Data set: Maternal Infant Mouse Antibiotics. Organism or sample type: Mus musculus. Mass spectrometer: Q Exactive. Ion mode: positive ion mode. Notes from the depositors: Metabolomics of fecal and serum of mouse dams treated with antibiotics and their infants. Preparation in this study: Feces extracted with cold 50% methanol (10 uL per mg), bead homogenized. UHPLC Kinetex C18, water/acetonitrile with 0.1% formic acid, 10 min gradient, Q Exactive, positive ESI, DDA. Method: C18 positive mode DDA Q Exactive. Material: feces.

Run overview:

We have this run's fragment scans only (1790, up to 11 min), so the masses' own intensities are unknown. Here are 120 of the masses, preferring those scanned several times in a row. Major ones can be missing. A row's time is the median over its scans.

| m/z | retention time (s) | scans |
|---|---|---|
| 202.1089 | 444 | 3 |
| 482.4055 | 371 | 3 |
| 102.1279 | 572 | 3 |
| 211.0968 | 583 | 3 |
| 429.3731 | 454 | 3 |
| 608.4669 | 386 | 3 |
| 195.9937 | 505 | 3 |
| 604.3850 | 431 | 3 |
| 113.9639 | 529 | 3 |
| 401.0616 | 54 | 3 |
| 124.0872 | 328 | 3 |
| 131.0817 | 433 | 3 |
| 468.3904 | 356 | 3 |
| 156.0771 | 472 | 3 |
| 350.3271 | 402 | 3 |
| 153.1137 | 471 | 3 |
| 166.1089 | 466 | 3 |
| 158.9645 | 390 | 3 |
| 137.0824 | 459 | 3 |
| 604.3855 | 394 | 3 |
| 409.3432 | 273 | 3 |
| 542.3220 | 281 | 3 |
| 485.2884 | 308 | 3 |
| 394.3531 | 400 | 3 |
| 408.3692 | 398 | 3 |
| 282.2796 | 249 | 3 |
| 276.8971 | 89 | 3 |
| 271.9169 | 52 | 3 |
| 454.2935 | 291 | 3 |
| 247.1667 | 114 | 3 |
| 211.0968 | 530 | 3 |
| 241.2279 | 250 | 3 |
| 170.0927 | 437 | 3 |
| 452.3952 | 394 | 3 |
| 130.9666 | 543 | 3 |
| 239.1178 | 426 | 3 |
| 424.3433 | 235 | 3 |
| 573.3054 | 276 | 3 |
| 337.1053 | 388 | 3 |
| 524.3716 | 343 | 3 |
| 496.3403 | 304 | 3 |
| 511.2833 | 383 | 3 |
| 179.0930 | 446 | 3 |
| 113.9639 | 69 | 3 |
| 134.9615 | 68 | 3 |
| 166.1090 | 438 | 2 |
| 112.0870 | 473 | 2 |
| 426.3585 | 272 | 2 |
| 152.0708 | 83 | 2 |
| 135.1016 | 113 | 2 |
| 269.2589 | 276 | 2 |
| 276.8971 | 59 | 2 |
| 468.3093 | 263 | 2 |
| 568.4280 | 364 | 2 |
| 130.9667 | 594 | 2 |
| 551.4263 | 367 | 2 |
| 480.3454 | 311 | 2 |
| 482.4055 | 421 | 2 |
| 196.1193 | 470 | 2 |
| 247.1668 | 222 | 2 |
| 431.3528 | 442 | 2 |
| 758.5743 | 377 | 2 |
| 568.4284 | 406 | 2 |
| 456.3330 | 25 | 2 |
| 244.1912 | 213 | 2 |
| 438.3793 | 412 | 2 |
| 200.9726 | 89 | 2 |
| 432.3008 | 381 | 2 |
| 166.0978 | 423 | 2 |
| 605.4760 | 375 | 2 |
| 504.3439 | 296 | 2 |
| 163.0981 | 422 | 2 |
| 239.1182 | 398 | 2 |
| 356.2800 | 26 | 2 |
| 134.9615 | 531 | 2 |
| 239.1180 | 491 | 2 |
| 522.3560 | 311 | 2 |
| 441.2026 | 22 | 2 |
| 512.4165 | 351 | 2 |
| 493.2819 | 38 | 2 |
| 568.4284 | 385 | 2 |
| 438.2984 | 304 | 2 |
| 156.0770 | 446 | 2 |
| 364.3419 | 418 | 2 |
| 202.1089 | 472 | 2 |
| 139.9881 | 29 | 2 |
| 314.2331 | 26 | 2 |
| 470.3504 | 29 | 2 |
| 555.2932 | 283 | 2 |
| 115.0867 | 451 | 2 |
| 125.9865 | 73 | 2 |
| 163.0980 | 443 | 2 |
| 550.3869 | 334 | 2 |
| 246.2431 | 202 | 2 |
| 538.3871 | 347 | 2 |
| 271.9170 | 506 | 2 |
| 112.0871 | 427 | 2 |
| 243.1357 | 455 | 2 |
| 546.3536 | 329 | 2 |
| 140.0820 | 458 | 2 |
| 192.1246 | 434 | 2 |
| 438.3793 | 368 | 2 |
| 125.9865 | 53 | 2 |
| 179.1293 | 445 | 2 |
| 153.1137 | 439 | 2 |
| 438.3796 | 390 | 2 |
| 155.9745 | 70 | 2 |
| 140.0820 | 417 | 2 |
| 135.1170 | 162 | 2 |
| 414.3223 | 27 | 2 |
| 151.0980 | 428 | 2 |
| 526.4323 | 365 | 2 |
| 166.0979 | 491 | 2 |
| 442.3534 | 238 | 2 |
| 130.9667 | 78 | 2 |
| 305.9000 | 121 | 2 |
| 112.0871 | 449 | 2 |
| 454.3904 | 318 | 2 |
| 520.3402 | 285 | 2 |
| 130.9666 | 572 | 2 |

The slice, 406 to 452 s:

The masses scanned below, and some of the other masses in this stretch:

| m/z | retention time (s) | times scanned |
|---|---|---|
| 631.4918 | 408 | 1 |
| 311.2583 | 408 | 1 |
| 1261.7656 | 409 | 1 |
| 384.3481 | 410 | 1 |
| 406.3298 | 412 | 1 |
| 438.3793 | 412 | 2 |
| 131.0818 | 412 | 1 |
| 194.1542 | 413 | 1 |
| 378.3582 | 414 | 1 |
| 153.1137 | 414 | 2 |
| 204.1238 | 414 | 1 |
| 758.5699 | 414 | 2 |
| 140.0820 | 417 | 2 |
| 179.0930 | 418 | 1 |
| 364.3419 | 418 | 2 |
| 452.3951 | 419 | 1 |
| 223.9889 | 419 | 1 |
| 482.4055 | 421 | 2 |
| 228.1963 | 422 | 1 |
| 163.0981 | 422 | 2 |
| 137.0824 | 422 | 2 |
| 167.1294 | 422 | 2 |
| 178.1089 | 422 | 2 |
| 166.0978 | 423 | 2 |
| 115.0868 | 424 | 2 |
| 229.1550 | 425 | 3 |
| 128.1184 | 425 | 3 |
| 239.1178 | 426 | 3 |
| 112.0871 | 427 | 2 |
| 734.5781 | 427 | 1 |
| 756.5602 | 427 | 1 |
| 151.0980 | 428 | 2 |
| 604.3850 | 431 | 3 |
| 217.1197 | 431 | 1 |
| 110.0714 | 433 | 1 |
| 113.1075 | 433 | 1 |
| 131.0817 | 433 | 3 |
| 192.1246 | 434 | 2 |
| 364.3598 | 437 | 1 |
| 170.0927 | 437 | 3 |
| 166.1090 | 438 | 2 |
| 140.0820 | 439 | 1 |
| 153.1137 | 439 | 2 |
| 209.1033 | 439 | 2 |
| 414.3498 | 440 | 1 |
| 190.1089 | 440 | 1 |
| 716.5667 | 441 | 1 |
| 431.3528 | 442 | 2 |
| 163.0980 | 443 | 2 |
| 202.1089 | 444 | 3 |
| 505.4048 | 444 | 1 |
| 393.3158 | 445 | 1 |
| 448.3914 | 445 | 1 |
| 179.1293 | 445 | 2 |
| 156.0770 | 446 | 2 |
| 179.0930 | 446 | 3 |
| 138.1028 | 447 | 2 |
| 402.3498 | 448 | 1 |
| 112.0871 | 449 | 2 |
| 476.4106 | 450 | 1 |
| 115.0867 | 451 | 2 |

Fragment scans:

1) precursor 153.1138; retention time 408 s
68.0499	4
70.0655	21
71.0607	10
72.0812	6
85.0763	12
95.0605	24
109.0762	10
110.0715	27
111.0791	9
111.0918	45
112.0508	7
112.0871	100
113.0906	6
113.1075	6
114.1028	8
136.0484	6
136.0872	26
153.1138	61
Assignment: Ion formula C7H13N4+; adduct and structure open.
Peaks:
  68.0499 = C4H6N+ (loss of C3H7N3)
  70.0655 = C4H8N+ (loss of C3H5N3)
  71.0607 = C3H7N2+ (loss of C4H6N2)
  72.0812 = C4H10N+ (loss of C3H3N3)
  85.0763 = C4H9N2+ (loss of C3H4N2)
  95.0605 = C5H7N2+ (loss of C2H6N2)
  109.0762 = C6H9N2+ (loss of CH4N2)
  110.0715 = C5H8N3+ (loss of C2H5N)
  111.0918 = C6H11N2+ (loss of CH2N2)
  112.0871 = C5H10N3+ (loss of C2H3N)
  113.1075 = C6H13N2+ (loss of CN2)
  114.1028 = C5H12N3+ (loss of C2HN)
  136.0872 = C7H10N3+ (loss of NH3)
  153.1138 = precursor

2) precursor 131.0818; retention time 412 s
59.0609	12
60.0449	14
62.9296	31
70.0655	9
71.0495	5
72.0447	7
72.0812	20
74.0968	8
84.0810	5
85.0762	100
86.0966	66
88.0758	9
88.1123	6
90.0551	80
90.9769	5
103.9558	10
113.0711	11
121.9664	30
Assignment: Ion formula C5H11N2O2+; adduct and structure open.
Peaks:
  59.0609 = C2H7N2+ (loss of C3H4O2)
  60.0449 = C2H6NO+ (loss of C3H5NO)
  70.0655 = C4H8N+ (loss of CH3NO2)
  71.0495 = C4H7O+ (loss of CH4N2O)
  72.0447 = C3H6NO+ (loss of C2H5NO)
  72.0812 = C4H10N+ (loss of CHNO2)
  85.0762 = C4H9N2+ (loss of CH2O2)
  88.0758 = C4H10NO+ (loss of HNCO)
  90.0551 = C3H8NO2+ (loss of C2H3N)
  113.0711 = C5H9N2O+ (loss of H2O)

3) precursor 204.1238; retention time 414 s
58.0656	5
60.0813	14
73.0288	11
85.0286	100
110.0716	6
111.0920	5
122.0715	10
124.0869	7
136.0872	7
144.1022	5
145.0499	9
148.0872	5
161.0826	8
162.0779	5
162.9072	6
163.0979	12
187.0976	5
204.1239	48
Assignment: Ion formula C9H18NO4+; adduct and structure open.
Peaks:
  58.0656 = C3H8N+
  60.0813 = C3H10N+
  73.0288 = C3H5O2+
  85.0286 = C4H5O2+
  144.1022 = C7H14NO2+ (loss of C2H4O2)
  145.0499 = C6H9O4+ (loss of C3H9N)
  187.0976 = C9H15O4+ (loss of NH3)
  204.1239 = precursor

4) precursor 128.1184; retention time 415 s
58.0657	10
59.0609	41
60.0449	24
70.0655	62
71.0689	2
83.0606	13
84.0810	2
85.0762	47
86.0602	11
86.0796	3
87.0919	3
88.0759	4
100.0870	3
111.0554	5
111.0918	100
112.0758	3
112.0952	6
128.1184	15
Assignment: Ion formula C6H14N3+; adduct and structure open.
Peaks:
  58.0657 = C3H8N+ (loss of C3H6N2)
  59.0609 = C2H7N2+ (loss of C4H7N)
  70.0655 = C4H8N+ (loss of C2H6N2)
  83.0606 = C4H7N2+ (loss of C2H7N)
  85.0762 = C4H9N2+ (loss of C2H5N)
  111.0918 = C6H11N2+ (loss of NH3)
  128.1184 = precursor
Candidates for C6H13N3 [M+H]+, with the chance of each:
  2-(2-methyl-4,5-dihydroimidazol-1-yl)ethanamine, CC1=NCCN1CCN 0.10
  none of these 0.90

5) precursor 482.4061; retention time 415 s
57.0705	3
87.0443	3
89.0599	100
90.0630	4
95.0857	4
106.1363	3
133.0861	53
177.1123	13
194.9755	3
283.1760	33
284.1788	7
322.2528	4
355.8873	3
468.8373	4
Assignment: C25H56NO7+; most likely C25H52O7 as [M+NH4]+. No structure assigned. Class: Organooxygen compounds.
Peaks:
  283.1760 = C12H27O7+
Candidates for C25H52O7 [M+NH4]+, with the chance of each:
  CCCCCCCCCCCCCOCCOCCOCCOCCOCCOCCO 0.28
  CCCCCCCCCCCC(C)OCCOCCOCCOCCOCCOCCO (in silico) 0.06
  none of these 0.66

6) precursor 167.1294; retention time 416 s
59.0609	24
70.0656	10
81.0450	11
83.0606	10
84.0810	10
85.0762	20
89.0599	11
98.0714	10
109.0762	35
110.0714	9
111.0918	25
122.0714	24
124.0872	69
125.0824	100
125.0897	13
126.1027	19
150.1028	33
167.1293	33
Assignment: Ion formula C8H15N4+; adduct and structure open.
Peaks:
  59.0609 = C2H7N2+
  70.0656 = C4H8N+ (loss of C4H7N3)
  81.0450 = C4H5N2+ (loss of C4H10N2)
  83.0606 = C4H7N2+ (loss of C4H8N2)
  84.0810 = C5H10N+ (loss of C3H5N3)
  85.0762 = C4H9N2+ (loss of C4H6N2)
  98.0714 = C4H8N3+ (loss of C4H7N)
  109.0762 = C6H9N2+ (loss of C2H6N2)
  110.0714 = C5H8N3+ (loss of C3H7N)
  111.0918 = C6H11N2+ (loss of C2H4N2)
  122.0714 = C6H8N3+ (loss of C2H7N)
  124.0872 = C6H10N3+ (loss of C2H5N)
  125.0824 = C5H9N4+ (loss of C3H6)
  126.1027 = C6H12N3+ (loss of C2H3N)
  150.1028 = C8H12N3+ (loss of NH3)
  167.1293 = precursor

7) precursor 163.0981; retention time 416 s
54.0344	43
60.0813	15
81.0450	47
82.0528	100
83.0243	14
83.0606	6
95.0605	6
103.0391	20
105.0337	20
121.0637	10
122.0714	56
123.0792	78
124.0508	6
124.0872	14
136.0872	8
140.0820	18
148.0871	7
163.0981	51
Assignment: Ion formula C8H11N4+; adduct and structure open.
Peaks:
  54.0344 = C3H4N+
  81.0450 = C4H5N2+ (loss of C4H6N2)
  83.0606 = C4H7N2+ (loss of C4H4N2)
  95.0605 = C5H7N2+ (loss of C3H4N2)
  121.0637 = C6H7N3+•
  122.0714 = C6H8N3+ (loss of C2H3N)
  123.0792 = C6H9N3+•
  124.0872 = C6H10N3+ (loss of C2HN)
  136.0872 = C7H10N3+ (loss of HCN)
  163.0981 = precursor

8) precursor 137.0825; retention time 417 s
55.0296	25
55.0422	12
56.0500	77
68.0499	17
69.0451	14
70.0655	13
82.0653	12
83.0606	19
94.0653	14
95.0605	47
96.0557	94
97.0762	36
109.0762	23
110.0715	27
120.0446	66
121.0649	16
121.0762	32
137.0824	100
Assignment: Ion formula C6H9N4+; adduct and structure open.
Peaks:
  55.0296 = C2H3N2+ (loss of C4H6N2)
  56.0500 = C3H6N+ (loss of C3H3N3)
  68.0499 = C4H6N+ (loss of C2H3N3)
  69.0451 = C3H5N2+ (loss of C3H4N2)
  70.0655 = C4H8N+ (loss of C2HN3)
  82.0653 = C5H8N+ (loss of CHN3)
  83.0606 = C4H7N2+ (loss of C2H2N2)
  95.0605 = C5H7N2+ (loss of CH2N2)
  96.0557 = C4H6N3+ (loss of C2H3N)
  97.0762 = C5H9N2+ (loss of CN2)
  110.0715 = C5H8N3+ (loss of HCN)
  137.0824 = precursor

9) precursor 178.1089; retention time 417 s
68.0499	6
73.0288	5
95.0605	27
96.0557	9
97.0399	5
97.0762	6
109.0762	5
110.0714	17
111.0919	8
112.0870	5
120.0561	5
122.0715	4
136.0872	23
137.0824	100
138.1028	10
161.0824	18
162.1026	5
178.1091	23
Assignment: Ion formula C8H12N5+; adduct and structure open.
Peaks:
  68.0499 = C4H6N+
  95.0605 = C5H7N2+ (loss of C3H5N3)
  96.0557 = C4H6N3+ (loss of C4H6N2)
  97.0762 = C5H9N2+ (loss of C3H3N3)
  109.0762 = C6H9N2+ (loss of C2H3N3)
  110.0714 = C5H8N3+ (loss of C3H4N2)
  111.0919 = C6H11N2+ (loss of C2HN3)
  112.0870 = C5H10N3+ (loss of C3H2N2)
  120.0561 = C6H6N3+ (loss of C2H6N2)
  122.0715 = C6H8N3+ (loss of C2H4N2)
  136.0872 = C7H10N3+ (loss of CH2N2)
  137.0824 = C6H9N4+ (loss of C2H3N)
  138.1028 = C7H12N3+ (loss of CN2)
  161.0824 = C8H9N4+ (loss of NH3)
  178.1091 = precursor

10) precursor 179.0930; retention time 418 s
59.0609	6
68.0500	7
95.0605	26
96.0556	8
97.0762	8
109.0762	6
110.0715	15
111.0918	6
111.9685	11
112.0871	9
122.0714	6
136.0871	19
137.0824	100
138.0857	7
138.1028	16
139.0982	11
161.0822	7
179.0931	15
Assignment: Ion formula C8H11N4O+; adduct and structure open.
Peaks:
  59.0609 = C2H7N2+
  68.0500 = C4H6N+
  95.0605 = C5H7N2+ (loss of C3H4N2O)
  96.0556 = C4H6N3+ (loss of C4H5NO)
  97.0762 = C5H9N2+ (loss of C3H2N2O)
  109.0762 = C6H9N2+ (loss of C2H2N2O)
  110.0715 = C5H8N3+ (loss of C3H3NO)
  111.0918 = C6H11N2+ (loss of C2N2O)
  112.0871 = C5H10N3+ (loss of C3HNO)
  122.0714 = C6H8N3+ (loss of C2H3NO)
  136.0871 = C7H10N3+ (loss of HNCO)
  137.0824 = C6H9N4+ (loss of C2H2O)
  161.0822 = C8H9N4+ (loss of H2O)
  179.0931 = precursor

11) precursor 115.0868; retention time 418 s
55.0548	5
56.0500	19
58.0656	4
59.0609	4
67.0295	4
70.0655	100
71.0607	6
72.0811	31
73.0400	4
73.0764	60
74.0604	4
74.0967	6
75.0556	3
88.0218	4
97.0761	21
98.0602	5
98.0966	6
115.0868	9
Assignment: C5H11N2O+; most likely C5H10N2O as [M+H]+. No structure assigned.
Peaks:
  55.0548 = C4H7+ (loss of CH4N2O)
  56.0500 = C3H6N+ (loss of C2H5NO)
  59.0609 = C2H7N2+ (loss of C3H4O)
  67.0295 = C3H3N2+
  70.0655 = C4H8N+ (loss of CH3NO)
  71.0607 = C3H7N2+ (loss of C2H4O)
  72.0811 = C4H10N+ (loss of HNCO)
  73.0764 = C3H9N2+ (loss of C2H2O)
  74.0604 = C3H8NO+ (loss of C2H3N)
  97.0761 = C5H9N2+ (loss of H2O)
  98.0602 = C5H8NO+ (loss of NH3)
  115.0868 = precursor

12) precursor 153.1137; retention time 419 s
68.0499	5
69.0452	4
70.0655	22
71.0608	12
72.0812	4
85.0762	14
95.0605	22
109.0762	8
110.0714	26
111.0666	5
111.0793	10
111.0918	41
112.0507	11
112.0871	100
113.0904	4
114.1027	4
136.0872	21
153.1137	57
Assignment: Ion formula C7H13N4+; adduct and structure open.
Peaks:
  68.0499 = C4H6N+ (loss of C3H7N3)
  69.0452 = C3H5N2+ (loss of C4H8N2)
  70.0655 = C4H8N+ (loss of C3H5N3)
  71.0608 = C3H7N2+ (loss of C4H6N2)
  72.0812 = C4H10N+ (loss of C3H3N3)
  85.0762 = C4H9N2+ (loss of C3H4N2)
  95.0605 = C5H7N2+ (loss of C2H6N2)
  109.0762 = C6H9N2+ (loss of CH4N2)
  110.0714 = C5H8N3+ (loss of C2H5N)
  111.0666 = C4H7N4+ (loss of C3H6)
  111.0918 = C6H11N2+ (loss of CH2N2)
  112.0871 = C5H10N3+ (loss of C2H3N)
  114.1027 = C5H12N3+ (loss of C2HN)
  136.0872 = C7H10N3+ (loss of NH3)
  153.1137 = precursor

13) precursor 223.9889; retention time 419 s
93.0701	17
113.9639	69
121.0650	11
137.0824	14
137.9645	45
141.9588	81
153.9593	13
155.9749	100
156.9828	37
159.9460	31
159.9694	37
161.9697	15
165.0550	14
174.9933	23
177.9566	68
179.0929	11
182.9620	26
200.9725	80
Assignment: Reads as inorganic or metal-containing ion.

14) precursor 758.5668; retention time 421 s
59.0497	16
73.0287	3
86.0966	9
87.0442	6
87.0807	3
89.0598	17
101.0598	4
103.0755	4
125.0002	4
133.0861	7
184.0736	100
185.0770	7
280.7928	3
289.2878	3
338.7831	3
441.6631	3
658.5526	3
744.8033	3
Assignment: C42H81NO8P+; most likely C42H80NO8P as [M+H]+. No structure assigned. Class: Glycerophospholipids.
Peaks:
  59.0497 = C3H7O+
  86.0966 = C5H12N+
  87.0442 = C4H7O2+
  101.0598 = C5H9O2+
  103.0755 = C5H11O2+
  184.0736 = C5H15NO4P+

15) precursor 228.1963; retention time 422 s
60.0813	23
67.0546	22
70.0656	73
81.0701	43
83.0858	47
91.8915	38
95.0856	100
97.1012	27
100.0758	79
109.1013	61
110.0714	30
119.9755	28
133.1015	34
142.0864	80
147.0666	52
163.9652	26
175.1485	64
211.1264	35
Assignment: [M+H]+ of C13H25NO2; a weak lead is 1-(heptan-2-ylamino)cyclopentane-1-carboxylic acid, CCCCCC(C)NC1(C(=O)O)CCCC1 or something close to it.
Peaks:
  60.0813 = C3H10N+
  67.0546 = C5H7+
  70.0656 = C4H8N+
  81.0701 = C6H9+
  83.0858 = C6H11+
  95.0856 = C7H11+
  97.1012 = C7H13+
  100.0758 = C5H10NO+
  109.1013 = C8H13+
  133.1015 = C10H13+
  142.0864 = C7H12NO2+ (loss of C6H14)
  175.1485 = C13H19+ (loss of 2 H2O + NH3)
Candidates for C13H25NO2 [M+H]+, with the chance of each:
  1-(heptan-2-ylamino)cyclopentane-1-carboxylic acid, CCCCCC(C)NC1(C(=O)O)CCCC1 0.47
  none of these 0.53

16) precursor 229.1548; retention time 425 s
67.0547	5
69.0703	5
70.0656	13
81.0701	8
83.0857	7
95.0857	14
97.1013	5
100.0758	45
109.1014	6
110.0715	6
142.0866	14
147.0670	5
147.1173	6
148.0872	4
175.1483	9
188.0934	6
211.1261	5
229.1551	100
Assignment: Ion formula probably C11H21N2O3+.
Peaks:
  67.0547 = C5H7+
  69.0703 = C5H9+
  70.0656 = C4H8N+
  81.0701 = C6H9+
  83.0857 = C6H11+
  95.0857 = C7H11+
  97.1013 = C7H13+
  100.0758 = C5H10NO+
  109.1014 = C8H13+
  142.0866 = C7H12NO2+ (loss of C4H9NO)
  229.1551 = precursor
Candidates for C11H20N2O3 [M+H]+, with the chance of each:
  a-Methyldethiobiotin, CC(CCCCC1NC(O)=NC1C)C(=O)O 0.19
  none of these 0.81

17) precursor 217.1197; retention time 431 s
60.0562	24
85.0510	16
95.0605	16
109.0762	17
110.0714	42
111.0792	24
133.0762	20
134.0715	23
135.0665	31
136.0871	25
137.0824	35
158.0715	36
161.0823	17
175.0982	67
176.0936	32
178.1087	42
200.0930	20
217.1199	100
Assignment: Ion formula probably C10H13N6+.
Peaks:
  95.0605 = C5H7N2+
  109.0762 = C6H9N2+
  110.0714 = C5H8N3+
  133.0762 = C8H9N2+ (loss of C2H4N4)
  134.0715 = C7H8N3+ (loss of C3H5N3)
  135.0665 = C6H7N4+ (loss of C4H6N2)
  136.0871 = C7H10N3+ (loss of C3H3N3)
  137.0824 = C6H9N4+ (loss of C4H4N2)
  158.0715 = C9H8N3+ (loss of CH5N3)
  161.0823 = C8H9N4+ (loss of C2H4N2)
  175.0982 = C9H11N4+ (loss of CH2N2)
  176.0936 = C8H10N5+ (loss of C2H3N)
  178.1087 = C8H12N5+ (loss of C2HN)
  200.0930 = C10H10N5+ (loss of NH3)
  217.1199 = precursor

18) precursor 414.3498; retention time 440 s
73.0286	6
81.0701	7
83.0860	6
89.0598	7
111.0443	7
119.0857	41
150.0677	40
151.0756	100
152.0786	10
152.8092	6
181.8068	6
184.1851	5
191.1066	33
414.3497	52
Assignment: Fragments with one fitting formula: 119.0857 C9H11+, 111.0443 C6H7O2+, 89.0598 C4H9O2+, 83.0860 C6H11+, 81.0701 C6H9+, 73.0286 C3H5O2+. Formula candidates: C24H49NO2P+, score 0.16. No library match.

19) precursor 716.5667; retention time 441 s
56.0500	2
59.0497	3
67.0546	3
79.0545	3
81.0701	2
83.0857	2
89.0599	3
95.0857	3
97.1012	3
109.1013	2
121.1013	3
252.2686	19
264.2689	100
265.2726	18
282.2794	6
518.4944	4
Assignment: Probably HexCer 34:1;O3, C40H77NO9, as [M+H]+.
Peaks:
  252.2686 = C17H34N+
  264.2689 = C18H34N+
  282.2794 = C18H36NO+
  518.4944 = C34H64NO2+

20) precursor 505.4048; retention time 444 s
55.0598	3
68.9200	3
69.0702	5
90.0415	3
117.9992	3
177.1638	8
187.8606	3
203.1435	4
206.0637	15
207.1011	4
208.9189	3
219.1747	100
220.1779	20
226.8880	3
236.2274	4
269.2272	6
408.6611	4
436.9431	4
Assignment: Formula candidates: C35H53O2+, score 0.52. Assuming C35H53O2+: peaks explained: 269.2272 C20H29+, 219.1747 C15H23O+, 177.1638 C13H21+, 69.0702 C5H9+. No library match.

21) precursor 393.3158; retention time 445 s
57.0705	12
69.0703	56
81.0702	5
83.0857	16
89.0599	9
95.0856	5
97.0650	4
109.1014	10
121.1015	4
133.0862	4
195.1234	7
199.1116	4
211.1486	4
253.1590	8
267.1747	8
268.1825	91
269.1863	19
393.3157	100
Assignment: Tentatively Ergosta-4,6,8(14),22-tetraen-3-one, CC(C)C(C)C=CC(C)C1CCC2=C3C=CC4=CC(=O)CCC4(C)C3CCC21C (C28H40O, [M+H]+).
Peaks:
  57.0705 = C4H9+
  69.0703 = C5H9+
  81.0702 = C6H9+
  83.0857 = C6H11+
  95.0856 = C7H11+
  97.0650 = C6H9O+
  109.1014 = C8H13+
  121.1015 = C9H13+
  199.1116 = C14H15O+
  211.1486 = C16H19+
  253.1590 = C18H21O+
  267.1747 = C19H23O+
  268.1825 = C19H24O+•
  393.3157 = precursor
Candidates for C28H40O [M+H]+, with the chance of each:
  Ergosta-4,6,8(14),22-tetraen-3-one, CC(C)C(C)C=CC(C)C1CCC2=C3C=CC4=CC(=O)CCC4(C)C3CCC21C 0.67
  none of these 0.33

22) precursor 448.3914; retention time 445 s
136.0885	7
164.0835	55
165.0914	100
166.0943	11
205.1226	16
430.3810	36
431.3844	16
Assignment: Neutral losses: H2O to 430.3810. Formula candidates: C27H50N3O2+, score 0.63. If right, neutral C27H49N3O2, [M+H]+. Assuming C27H50N3O2+: assigned product ions: 430.3810 C27H48N3O+, 205.1226 C13H17O2+, 165.0914 C10H13O2+. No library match.

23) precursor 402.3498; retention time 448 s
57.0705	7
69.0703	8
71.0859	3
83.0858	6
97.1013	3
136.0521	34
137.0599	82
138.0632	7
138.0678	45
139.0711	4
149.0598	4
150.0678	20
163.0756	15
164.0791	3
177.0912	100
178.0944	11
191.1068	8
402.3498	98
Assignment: Fragments with one fitting formula: 83.0858 C6H11+, 69.0703 C5H9+, 57.0705 C4H9+. No confident formula. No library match.

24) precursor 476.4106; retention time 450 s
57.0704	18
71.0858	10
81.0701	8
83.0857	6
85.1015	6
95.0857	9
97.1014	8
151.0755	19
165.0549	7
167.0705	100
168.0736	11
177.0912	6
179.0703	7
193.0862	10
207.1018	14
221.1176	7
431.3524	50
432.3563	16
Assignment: Neutral losses: C2H7N to 431.3524. Formula candidates: C30H54NO3+, score 0.87. If right, neutral C30H53NO3, [M+H]+. Assuming C30H54NO3+: assigned ions: 431.3524 C28H47O3+, 221.1176 C13H17O3+, 207.1018 C12H15O3+, 193.0862 C11H13O3+, 179.0703 C10H11O3+, 177.0912 C11H13O2+, 167.0705 C9H11O3+, 165.0549 C9H9O3+, 151.0755 C9H11O2+, 97.1014 C7H13+, 95.0857 C7H11+, 85.1015 C6H13+, 83.0857 C6H11+, 81.0701 C6H9+, 71.0858 C5H11+, 57.0704 C4H9+. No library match.

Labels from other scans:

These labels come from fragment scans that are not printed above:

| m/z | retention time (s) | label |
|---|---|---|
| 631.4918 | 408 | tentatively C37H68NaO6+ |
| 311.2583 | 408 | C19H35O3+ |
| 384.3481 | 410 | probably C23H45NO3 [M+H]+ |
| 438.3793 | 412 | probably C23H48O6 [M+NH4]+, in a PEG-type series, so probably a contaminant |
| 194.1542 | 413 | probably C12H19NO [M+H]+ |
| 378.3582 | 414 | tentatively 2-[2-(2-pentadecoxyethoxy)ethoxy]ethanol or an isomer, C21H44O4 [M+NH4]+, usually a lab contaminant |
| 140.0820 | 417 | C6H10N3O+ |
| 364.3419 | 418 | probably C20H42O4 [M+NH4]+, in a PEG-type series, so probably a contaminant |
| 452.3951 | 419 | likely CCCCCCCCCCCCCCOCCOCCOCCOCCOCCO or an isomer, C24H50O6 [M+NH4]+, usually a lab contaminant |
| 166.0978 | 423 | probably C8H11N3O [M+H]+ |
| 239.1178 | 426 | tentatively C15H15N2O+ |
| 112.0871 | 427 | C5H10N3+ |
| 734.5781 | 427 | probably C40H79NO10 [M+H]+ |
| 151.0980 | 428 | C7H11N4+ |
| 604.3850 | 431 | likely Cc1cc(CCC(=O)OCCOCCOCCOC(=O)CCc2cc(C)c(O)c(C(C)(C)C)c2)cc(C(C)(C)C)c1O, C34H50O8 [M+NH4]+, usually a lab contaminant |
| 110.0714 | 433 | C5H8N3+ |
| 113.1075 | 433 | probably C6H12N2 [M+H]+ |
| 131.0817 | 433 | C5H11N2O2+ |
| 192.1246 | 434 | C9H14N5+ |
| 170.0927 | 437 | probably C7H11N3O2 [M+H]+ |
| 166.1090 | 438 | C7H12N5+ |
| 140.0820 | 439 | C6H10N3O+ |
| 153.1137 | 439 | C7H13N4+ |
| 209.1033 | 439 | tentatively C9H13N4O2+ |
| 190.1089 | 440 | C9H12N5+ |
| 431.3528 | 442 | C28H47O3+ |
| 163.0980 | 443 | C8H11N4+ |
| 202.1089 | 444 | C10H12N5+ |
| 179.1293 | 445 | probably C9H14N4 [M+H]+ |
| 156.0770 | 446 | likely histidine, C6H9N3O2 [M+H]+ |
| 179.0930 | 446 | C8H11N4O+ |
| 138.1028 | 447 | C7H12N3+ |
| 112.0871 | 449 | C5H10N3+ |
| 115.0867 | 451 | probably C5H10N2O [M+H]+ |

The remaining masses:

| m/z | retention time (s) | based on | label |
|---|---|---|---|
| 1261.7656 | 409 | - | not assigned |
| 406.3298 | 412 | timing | probably [M+Na]+ of the molecule that gives 384.3481 (C23H45NO3) |
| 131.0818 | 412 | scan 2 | C5H11N2O2+ |
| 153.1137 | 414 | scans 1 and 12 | C7H13N4+ |
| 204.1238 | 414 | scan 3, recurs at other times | C9H18NO4+ (perhaps background, or a peak's tail) |
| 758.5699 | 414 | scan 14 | probably C42H80NO8P [M+H]+ |
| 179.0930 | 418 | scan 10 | C8H11N4O+ |
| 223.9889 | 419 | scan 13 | probably an inorganic or metal-containing ion |
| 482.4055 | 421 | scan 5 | probably C25H52O7 [M+NH4]+, in a PEG-type series, so probably a contaminant |
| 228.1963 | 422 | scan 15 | tentatively 1-(heptan-2-ylamino)cyclopentane-1-carboxylic acid or an isomer, C13H25NO2 [M+H]+ |
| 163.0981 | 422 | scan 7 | C8H11N4+ |
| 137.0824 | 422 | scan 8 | C6H9N4+ |
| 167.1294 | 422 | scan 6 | C8H15N4+ |
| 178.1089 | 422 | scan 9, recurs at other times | C8H12N5+ (perhaps background, or a peak's tail) |
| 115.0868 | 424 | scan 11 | probably C5H10N2O [M+H]+ |
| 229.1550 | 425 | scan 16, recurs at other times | tentatively C11H21N2O3+ (perhaps background, or a peak's tail) |
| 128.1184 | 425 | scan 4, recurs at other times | C6H14N3+ (perhaps background, or a peak's tail) |
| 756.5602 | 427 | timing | probably [M+Na]+ of the molecule that gives 734.5781 (C40H79NO10) |
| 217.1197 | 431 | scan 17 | tentatively C10H13N6+ |
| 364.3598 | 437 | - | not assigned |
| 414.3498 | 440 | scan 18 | not assigned |
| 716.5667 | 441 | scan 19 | likely HexCer 34:1;O3, C40H77NO9 [M+H]+ |
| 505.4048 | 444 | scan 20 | not assigned |
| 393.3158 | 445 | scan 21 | tentatively Ergosta-4,6,8(14),22-tetraen-3-one, C28H40O [M+H]+ |
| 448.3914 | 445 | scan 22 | not assigned |
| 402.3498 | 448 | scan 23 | not assigned |
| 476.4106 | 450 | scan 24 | not assigned |

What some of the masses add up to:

- At 410 s, 2 masses probably come from one molecule, C23H45NO3: 384.3481 [M+H]+ and 406.3298 [M+Na]+.
- At 427 s, 2 masses probably come from one molecule, C40H79NO10: 734.5781 [M+H]+ and 756.5602 [M+Na]+.